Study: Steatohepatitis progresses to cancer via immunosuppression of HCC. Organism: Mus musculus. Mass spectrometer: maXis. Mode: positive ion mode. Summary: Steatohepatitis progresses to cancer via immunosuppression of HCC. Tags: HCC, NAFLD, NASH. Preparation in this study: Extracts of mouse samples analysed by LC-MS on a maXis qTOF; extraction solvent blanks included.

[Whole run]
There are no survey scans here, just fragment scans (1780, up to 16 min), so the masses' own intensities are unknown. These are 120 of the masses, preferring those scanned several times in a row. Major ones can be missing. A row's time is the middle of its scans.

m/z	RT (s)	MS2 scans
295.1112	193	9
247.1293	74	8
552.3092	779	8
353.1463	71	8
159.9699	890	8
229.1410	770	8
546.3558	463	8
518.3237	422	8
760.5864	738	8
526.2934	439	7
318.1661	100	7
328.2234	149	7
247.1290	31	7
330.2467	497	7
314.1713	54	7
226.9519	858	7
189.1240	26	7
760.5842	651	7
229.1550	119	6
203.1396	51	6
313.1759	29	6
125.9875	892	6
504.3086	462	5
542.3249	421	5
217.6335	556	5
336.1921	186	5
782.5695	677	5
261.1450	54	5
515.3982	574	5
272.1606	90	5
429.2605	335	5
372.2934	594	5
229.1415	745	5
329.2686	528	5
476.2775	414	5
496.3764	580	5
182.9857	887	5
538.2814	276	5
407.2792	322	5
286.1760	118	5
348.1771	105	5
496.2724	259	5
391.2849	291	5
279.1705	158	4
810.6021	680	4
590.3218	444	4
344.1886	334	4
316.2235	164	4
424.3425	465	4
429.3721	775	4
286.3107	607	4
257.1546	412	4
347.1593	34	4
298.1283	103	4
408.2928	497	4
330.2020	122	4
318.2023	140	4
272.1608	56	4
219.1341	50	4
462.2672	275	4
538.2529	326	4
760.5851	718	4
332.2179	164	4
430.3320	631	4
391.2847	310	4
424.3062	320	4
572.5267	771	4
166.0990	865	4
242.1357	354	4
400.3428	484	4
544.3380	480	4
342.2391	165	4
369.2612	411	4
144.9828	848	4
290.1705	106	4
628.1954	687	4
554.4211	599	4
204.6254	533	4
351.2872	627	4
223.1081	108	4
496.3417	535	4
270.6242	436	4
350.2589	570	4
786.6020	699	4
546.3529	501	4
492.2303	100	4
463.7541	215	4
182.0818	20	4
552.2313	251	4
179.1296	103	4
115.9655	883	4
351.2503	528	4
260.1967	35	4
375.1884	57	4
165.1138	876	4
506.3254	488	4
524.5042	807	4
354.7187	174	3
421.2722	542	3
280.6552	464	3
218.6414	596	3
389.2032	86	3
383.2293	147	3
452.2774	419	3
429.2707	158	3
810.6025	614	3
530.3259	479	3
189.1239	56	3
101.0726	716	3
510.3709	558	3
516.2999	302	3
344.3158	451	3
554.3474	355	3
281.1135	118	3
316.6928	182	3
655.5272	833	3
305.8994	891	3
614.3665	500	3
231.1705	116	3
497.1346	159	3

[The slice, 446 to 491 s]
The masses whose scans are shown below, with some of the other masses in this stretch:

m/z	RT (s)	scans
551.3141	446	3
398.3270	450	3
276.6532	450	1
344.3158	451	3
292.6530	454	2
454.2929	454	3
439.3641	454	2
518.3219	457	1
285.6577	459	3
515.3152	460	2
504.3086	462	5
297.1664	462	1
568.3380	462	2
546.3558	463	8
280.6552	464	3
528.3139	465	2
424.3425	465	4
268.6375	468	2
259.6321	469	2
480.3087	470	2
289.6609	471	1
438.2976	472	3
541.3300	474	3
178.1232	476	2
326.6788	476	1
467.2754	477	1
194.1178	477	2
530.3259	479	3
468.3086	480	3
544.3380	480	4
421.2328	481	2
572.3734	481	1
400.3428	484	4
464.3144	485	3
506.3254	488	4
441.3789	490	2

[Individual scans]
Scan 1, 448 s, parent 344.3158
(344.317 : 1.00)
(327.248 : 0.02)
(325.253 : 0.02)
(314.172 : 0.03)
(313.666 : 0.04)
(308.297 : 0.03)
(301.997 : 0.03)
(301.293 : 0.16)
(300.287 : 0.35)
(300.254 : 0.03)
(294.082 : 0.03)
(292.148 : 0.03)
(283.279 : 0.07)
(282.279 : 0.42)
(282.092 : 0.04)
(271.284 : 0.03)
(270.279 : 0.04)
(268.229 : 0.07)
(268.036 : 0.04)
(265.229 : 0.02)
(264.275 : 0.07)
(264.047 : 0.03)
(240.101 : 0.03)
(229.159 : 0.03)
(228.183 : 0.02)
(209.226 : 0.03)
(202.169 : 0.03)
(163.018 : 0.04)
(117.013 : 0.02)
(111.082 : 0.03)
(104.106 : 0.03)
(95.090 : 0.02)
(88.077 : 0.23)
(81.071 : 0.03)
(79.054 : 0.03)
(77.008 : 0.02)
Ion formula C20H42NO3+; adduct and structure open. This scan alone may not settle the call.

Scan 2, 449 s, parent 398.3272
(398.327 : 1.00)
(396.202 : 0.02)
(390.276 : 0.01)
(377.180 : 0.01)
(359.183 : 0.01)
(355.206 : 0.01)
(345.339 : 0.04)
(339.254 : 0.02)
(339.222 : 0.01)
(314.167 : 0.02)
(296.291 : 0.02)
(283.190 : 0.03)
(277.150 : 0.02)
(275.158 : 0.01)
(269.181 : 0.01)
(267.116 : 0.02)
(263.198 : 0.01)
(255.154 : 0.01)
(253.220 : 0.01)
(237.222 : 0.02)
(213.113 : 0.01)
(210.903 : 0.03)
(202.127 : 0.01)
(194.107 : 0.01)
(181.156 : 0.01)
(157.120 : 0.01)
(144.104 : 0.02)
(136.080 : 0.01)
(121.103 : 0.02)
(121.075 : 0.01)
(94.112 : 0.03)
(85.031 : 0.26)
Ion formula C23H44NO4+; adduct and structure open.

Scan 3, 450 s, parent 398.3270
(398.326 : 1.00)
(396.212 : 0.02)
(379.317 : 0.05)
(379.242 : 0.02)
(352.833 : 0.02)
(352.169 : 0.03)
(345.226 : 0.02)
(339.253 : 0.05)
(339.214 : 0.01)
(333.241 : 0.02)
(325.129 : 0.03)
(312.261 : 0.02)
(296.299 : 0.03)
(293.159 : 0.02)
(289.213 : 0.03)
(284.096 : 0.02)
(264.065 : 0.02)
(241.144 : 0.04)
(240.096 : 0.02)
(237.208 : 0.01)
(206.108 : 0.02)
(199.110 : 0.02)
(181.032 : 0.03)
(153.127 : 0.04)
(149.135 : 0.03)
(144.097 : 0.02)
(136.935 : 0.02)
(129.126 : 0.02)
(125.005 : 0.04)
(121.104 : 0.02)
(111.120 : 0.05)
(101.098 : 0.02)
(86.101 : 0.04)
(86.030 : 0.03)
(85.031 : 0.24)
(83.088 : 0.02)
Ion formula C23H44NO4+; adduct and structure open.

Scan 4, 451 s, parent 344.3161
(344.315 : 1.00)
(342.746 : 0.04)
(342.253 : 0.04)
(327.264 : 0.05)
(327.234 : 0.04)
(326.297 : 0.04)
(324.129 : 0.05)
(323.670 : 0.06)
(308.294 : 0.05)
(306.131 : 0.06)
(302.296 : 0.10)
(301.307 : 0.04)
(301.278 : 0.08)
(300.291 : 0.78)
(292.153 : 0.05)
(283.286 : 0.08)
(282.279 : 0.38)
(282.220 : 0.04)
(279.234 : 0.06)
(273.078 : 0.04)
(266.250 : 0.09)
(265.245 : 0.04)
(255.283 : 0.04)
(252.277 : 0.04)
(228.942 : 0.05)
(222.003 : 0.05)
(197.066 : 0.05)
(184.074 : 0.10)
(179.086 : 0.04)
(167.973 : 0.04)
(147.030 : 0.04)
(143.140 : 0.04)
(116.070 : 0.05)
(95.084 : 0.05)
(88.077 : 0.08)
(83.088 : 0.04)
Tentative formulas, best first: C20H42NO3+ 0.17.

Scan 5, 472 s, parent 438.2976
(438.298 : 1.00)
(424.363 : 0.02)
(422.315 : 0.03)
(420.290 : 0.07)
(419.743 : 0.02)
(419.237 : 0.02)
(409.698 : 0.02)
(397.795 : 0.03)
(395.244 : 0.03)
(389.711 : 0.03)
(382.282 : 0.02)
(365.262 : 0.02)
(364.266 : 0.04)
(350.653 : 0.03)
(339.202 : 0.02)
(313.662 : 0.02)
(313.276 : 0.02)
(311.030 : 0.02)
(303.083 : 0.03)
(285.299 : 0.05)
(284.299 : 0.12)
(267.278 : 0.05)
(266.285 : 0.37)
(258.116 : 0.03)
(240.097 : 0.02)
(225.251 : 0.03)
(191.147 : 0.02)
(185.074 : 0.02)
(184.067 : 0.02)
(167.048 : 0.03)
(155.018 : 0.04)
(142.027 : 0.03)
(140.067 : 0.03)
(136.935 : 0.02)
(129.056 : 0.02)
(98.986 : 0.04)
Tentatively the lipid LPE O-16:1 (C21H44NO6P, [M+H]+).
Peak assignments:
  142.027 C2H9NO4P+
  167.048 C5H12O4P+
  266.285 C18H36N+ (C3H9O6P lost)
  313.276 C19H37O3+ (C2H8NO3P lost)
  420.290 C21H43NO5P+ (H2O lost)
  438.298 precursor

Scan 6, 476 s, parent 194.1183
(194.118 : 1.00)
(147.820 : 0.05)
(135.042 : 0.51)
Ion formula C11H16NO2+; adduct and structure open. This scan alone may not settle the call.

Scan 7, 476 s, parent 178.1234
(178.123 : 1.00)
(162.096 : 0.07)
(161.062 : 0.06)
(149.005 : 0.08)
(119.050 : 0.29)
Ion formula C11H16NO+; adduct and structure open. This scan alone may not settle the call.
Chance of each structure for C11H16NO [M]+:
  trimethyl(phenacyl)azanium, C[N+](C)(C)CC(=O)c1ccccc1: 0.13
  trimethyl-(4-methylbenzoyl)azanium, Cc1ccc(C(=O)[N+](C)(C)C)cc1: 0.08
  (2-formylphenyl)methyl-trimethylazanium, C[N+](C)(C)Cc1ccccc1C=O: 0.07
  [(E)-2-(4-hydroxyphenyl)ethenyl]-trimethylazanium, C[N+](C)(C)C=Cc1ccc(O)cc1: 0.03
  not listed: 0.69
Peak assignments:
  119.050 C8H7O+ (C3H9N lost)
  178.123 precursor

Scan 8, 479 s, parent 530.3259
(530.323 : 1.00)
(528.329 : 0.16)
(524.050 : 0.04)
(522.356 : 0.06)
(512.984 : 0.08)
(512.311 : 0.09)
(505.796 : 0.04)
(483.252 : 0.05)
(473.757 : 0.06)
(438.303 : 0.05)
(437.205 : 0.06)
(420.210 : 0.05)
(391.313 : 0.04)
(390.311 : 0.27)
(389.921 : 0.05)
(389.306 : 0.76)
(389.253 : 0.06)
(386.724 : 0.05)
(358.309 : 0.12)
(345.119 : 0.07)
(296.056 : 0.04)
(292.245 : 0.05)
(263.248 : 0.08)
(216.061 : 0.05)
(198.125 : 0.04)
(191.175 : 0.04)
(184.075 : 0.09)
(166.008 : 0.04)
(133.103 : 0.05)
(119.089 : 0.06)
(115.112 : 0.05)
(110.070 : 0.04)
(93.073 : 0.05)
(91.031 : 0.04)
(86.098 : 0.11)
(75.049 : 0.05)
Best ion formula, uncertain: C27H49NO7P+. Class: Glycerophospholipids.
Peak assignments:
  86.098 C5H12N+
  115.112 C7H15O+
  389.306 C25H41O3+ (C2H8NO4P lost)
  530.323 precursor

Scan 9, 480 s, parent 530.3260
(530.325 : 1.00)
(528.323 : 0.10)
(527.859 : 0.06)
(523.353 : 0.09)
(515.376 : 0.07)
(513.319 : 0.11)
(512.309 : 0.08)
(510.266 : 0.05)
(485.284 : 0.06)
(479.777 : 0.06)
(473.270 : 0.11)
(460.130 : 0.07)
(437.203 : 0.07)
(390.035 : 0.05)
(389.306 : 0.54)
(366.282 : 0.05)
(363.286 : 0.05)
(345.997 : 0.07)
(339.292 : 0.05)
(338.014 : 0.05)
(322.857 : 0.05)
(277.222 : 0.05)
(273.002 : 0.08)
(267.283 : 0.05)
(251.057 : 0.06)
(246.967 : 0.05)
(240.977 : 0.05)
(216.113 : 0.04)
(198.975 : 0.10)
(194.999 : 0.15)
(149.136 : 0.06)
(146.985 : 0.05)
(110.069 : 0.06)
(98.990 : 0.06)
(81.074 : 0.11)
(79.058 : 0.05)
Best ion formula, uncertain: C27H49NO7P+. This scan alone may not settle the call.

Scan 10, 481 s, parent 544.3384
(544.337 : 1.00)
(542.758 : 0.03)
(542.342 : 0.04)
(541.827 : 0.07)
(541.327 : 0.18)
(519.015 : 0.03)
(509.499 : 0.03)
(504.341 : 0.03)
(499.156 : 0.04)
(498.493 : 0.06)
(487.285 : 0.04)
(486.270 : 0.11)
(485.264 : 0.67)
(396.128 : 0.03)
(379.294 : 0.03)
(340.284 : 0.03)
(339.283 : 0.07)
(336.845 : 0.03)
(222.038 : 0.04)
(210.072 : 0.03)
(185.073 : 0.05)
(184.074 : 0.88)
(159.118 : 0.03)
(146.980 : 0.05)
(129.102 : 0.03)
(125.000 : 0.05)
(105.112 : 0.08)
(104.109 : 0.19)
Best ion formula, uncertain: C26H52NNaO7P+. Class: Glycerophospholipids.
Peak assignments:
  485.264 C23H43NaO7P+ (C3H9N lost)
  544.337 precursor

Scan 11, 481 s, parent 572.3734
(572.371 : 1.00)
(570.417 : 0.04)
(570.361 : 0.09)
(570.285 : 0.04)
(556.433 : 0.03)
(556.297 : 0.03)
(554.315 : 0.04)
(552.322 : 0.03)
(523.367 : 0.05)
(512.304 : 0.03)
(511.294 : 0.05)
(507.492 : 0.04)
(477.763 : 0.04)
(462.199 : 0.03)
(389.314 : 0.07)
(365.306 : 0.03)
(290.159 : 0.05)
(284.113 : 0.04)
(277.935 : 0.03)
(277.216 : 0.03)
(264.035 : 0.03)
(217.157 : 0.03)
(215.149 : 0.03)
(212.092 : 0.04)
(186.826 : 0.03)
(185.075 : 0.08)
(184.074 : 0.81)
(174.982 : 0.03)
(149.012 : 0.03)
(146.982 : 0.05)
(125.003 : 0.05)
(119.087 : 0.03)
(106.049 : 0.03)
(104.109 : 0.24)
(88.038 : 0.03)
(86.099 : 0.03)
Best ion formula, uncertain: C30H55NO7P+. Class: Glycerophospholipids.
Peak assignments:
  184.074 C5H15NO4P+
  212.092 C10H14NO4+
  572.371 precursor

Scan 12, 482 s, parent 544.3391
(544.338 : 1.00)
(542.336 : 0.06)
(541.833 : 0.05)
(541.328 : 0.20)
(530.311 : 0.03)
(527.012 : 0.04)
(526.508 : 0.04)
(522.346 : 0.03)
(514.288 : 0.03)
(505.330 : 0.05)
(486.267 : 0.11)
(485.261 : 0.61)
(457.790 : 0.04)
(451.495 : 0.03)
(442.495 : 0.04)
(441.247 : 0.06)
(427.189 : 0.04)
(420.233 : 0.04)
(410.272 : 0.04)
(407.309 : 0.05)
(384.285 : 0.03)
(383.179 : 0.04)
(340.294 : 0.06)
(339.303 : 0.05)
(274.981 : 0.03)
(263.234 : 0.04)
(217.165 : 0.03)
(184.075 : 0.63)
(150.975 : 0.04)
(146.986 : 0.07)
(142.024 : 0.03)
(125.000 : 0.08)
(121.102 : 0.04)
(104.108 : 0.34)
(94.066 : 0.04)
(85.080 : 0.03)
Probably LPC 20:4, C28H50NO7P, as [M+H]+.
Peak assignments:
  94.066 C6H8N+
  104.108 C5H14NO+
  121.102 C9H13+
  125.000 C2H6O4P+
  184.075 C12H10NO+
  410.272 C26H36NO3+
  505.330 C26H50O7P+ (C2HN lost)
  544.338 precursor

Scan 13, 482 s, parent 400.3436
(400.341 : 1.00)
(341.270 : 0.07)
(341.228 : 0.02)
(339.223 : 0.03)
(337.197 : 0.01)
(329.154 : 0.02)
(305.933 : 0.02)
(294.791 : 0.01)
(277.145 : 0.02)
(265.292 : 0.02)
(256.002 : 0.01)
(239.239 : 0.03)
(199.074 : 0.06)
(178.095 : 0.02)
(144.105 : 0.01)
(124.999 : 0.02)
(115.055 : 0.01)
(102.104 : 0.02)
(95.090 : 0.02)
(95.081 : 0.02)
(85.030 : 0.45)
Ion formula C23H46NO4+; adduct and structure open. This scan alone may not settle the call.

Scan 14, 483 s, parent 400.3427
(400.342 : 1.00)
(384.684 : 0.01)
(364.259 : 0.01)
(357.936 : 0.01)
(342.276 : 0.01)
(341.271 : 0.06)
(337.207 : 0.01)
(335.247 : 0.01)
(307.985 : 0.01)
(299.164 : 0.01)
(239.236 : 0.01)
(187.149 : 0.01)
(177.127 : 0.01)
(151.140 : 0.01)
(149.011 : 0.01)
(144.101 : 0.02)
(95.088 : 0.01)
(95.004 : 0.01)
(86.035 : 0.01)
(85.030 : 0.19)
Ion formula C23H46NO4+; adduct and structure open. This scan alone may not settle the call.

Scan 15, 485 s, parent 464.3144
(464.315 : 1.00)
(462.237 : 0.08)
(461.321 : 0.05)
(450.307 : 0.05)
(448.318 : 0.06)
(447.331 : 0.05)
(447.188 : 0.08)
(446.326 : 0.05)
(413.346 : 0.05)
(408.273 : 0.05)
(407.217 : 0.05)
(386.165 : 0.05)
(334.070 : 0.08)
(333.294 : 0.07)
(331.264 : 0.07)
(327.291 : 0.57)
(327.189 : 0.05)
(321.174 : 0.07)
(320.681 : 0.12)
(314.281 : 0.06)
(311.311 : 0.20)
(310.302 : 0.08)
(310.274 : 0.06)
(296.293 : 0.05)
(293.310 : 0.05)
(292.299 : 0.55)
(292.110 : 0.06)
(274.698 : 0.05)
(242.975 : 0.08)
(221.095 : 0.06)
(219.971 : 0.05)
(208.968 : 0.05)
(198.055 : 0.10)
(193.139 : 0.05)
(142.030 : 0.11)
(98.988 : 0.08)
Tentatively the lipid LPE O-18:2 (C23H46NO6P, [M+H]+).

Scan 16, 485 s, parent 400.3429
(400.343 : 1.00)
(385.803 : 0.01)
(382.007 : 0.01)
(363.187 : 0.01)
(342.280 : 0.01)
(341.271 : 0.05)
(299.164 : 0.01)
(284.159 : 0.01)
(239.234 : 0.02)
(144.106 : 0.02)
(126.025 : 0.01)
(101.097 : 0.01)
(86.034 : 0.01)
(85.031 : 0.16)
Ion formula C23H46NO4+; adduct and structure open. This scan alone may not settle the call.

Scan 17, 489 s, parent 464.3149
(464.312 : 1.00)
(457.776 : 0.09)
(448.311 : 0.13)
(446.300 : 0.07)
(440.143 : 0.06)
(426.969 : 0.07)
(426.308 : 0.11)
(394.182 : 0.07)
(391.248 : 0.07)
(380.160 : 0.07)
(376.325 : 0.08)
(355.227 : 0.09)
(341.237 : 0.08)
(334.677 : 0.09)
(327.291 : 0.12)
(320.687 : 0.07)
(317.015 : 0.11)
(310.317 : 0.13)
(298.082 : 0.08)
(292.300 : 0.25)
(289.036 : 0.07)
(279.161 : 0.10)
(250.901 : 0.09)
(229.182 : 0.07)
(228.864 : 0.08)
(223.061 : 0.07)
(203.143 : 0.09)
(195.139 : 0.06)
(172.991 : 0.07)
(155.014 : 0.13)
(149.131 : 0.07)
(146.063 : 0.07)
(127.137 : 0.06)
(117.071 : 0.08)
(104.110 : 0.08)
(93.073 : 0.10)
Ion formula C23H47NO6P+; adduct and structure open. This scan alone may not settle the call.

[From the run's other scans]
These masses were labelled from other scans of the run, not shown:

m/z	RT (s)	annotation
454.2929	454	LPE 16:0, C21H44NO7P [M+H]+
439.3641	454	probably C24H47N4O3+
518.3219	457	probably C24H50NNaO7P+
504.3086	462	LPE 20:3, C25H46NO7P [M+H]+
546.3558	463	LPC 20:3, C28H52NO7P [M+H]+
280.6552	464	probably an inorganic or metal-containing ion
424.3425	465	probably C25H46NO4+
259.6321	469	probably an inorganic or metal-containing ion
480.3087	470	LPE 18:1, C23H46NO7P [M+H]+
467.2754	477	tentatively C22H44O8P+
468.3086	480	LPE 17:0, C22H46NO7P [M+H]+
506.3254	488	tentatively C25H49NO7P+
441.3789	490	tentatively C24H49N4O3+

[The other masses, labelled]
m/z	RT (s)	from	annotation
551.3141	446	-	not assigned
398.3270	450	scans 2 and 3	probably C23H44NO4+
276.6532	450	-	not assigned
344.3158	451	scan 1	probably C20H42NO3+
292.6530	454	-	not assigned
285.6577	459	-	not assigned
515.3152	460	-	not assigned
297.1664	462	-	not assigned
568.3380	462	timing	probably [M+Na]+ of the molecule that gives 546.3558 (LPC 20:3)
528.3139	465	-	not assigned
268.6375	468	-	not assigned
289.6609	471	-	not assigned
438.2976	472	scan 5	tentatively LPE O-16:1, C21H44NO6P [M+H]+
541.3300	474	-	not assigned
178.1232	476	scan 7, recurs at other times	probably C11H16NO+ (perhaps background, or a peak's tail)
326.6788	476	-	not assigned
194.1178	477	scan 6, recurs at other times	probably C11H16NO2+ (perhaps background, or a peak's tail)
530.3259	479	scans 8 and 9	tentatively C27H49NO7P+
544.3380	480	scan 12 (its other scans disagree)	likely LPC 20:4, C28H50NO7P [M+H]+
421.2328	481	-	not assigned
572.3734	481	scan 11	tentatively C30H55NO7P+
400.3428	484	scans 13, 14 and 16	probably C23H46NO4+
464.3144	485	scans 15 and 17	tentatively LPE O-18:2, C23H46NO6P [M+H]+

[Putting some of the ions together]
- At 463 s, 2 masses probably come from one molecule, LPC 20:3 (C28H52NO7P): 546.3558 [M+H]+ and 568.3380 [M+Na]+.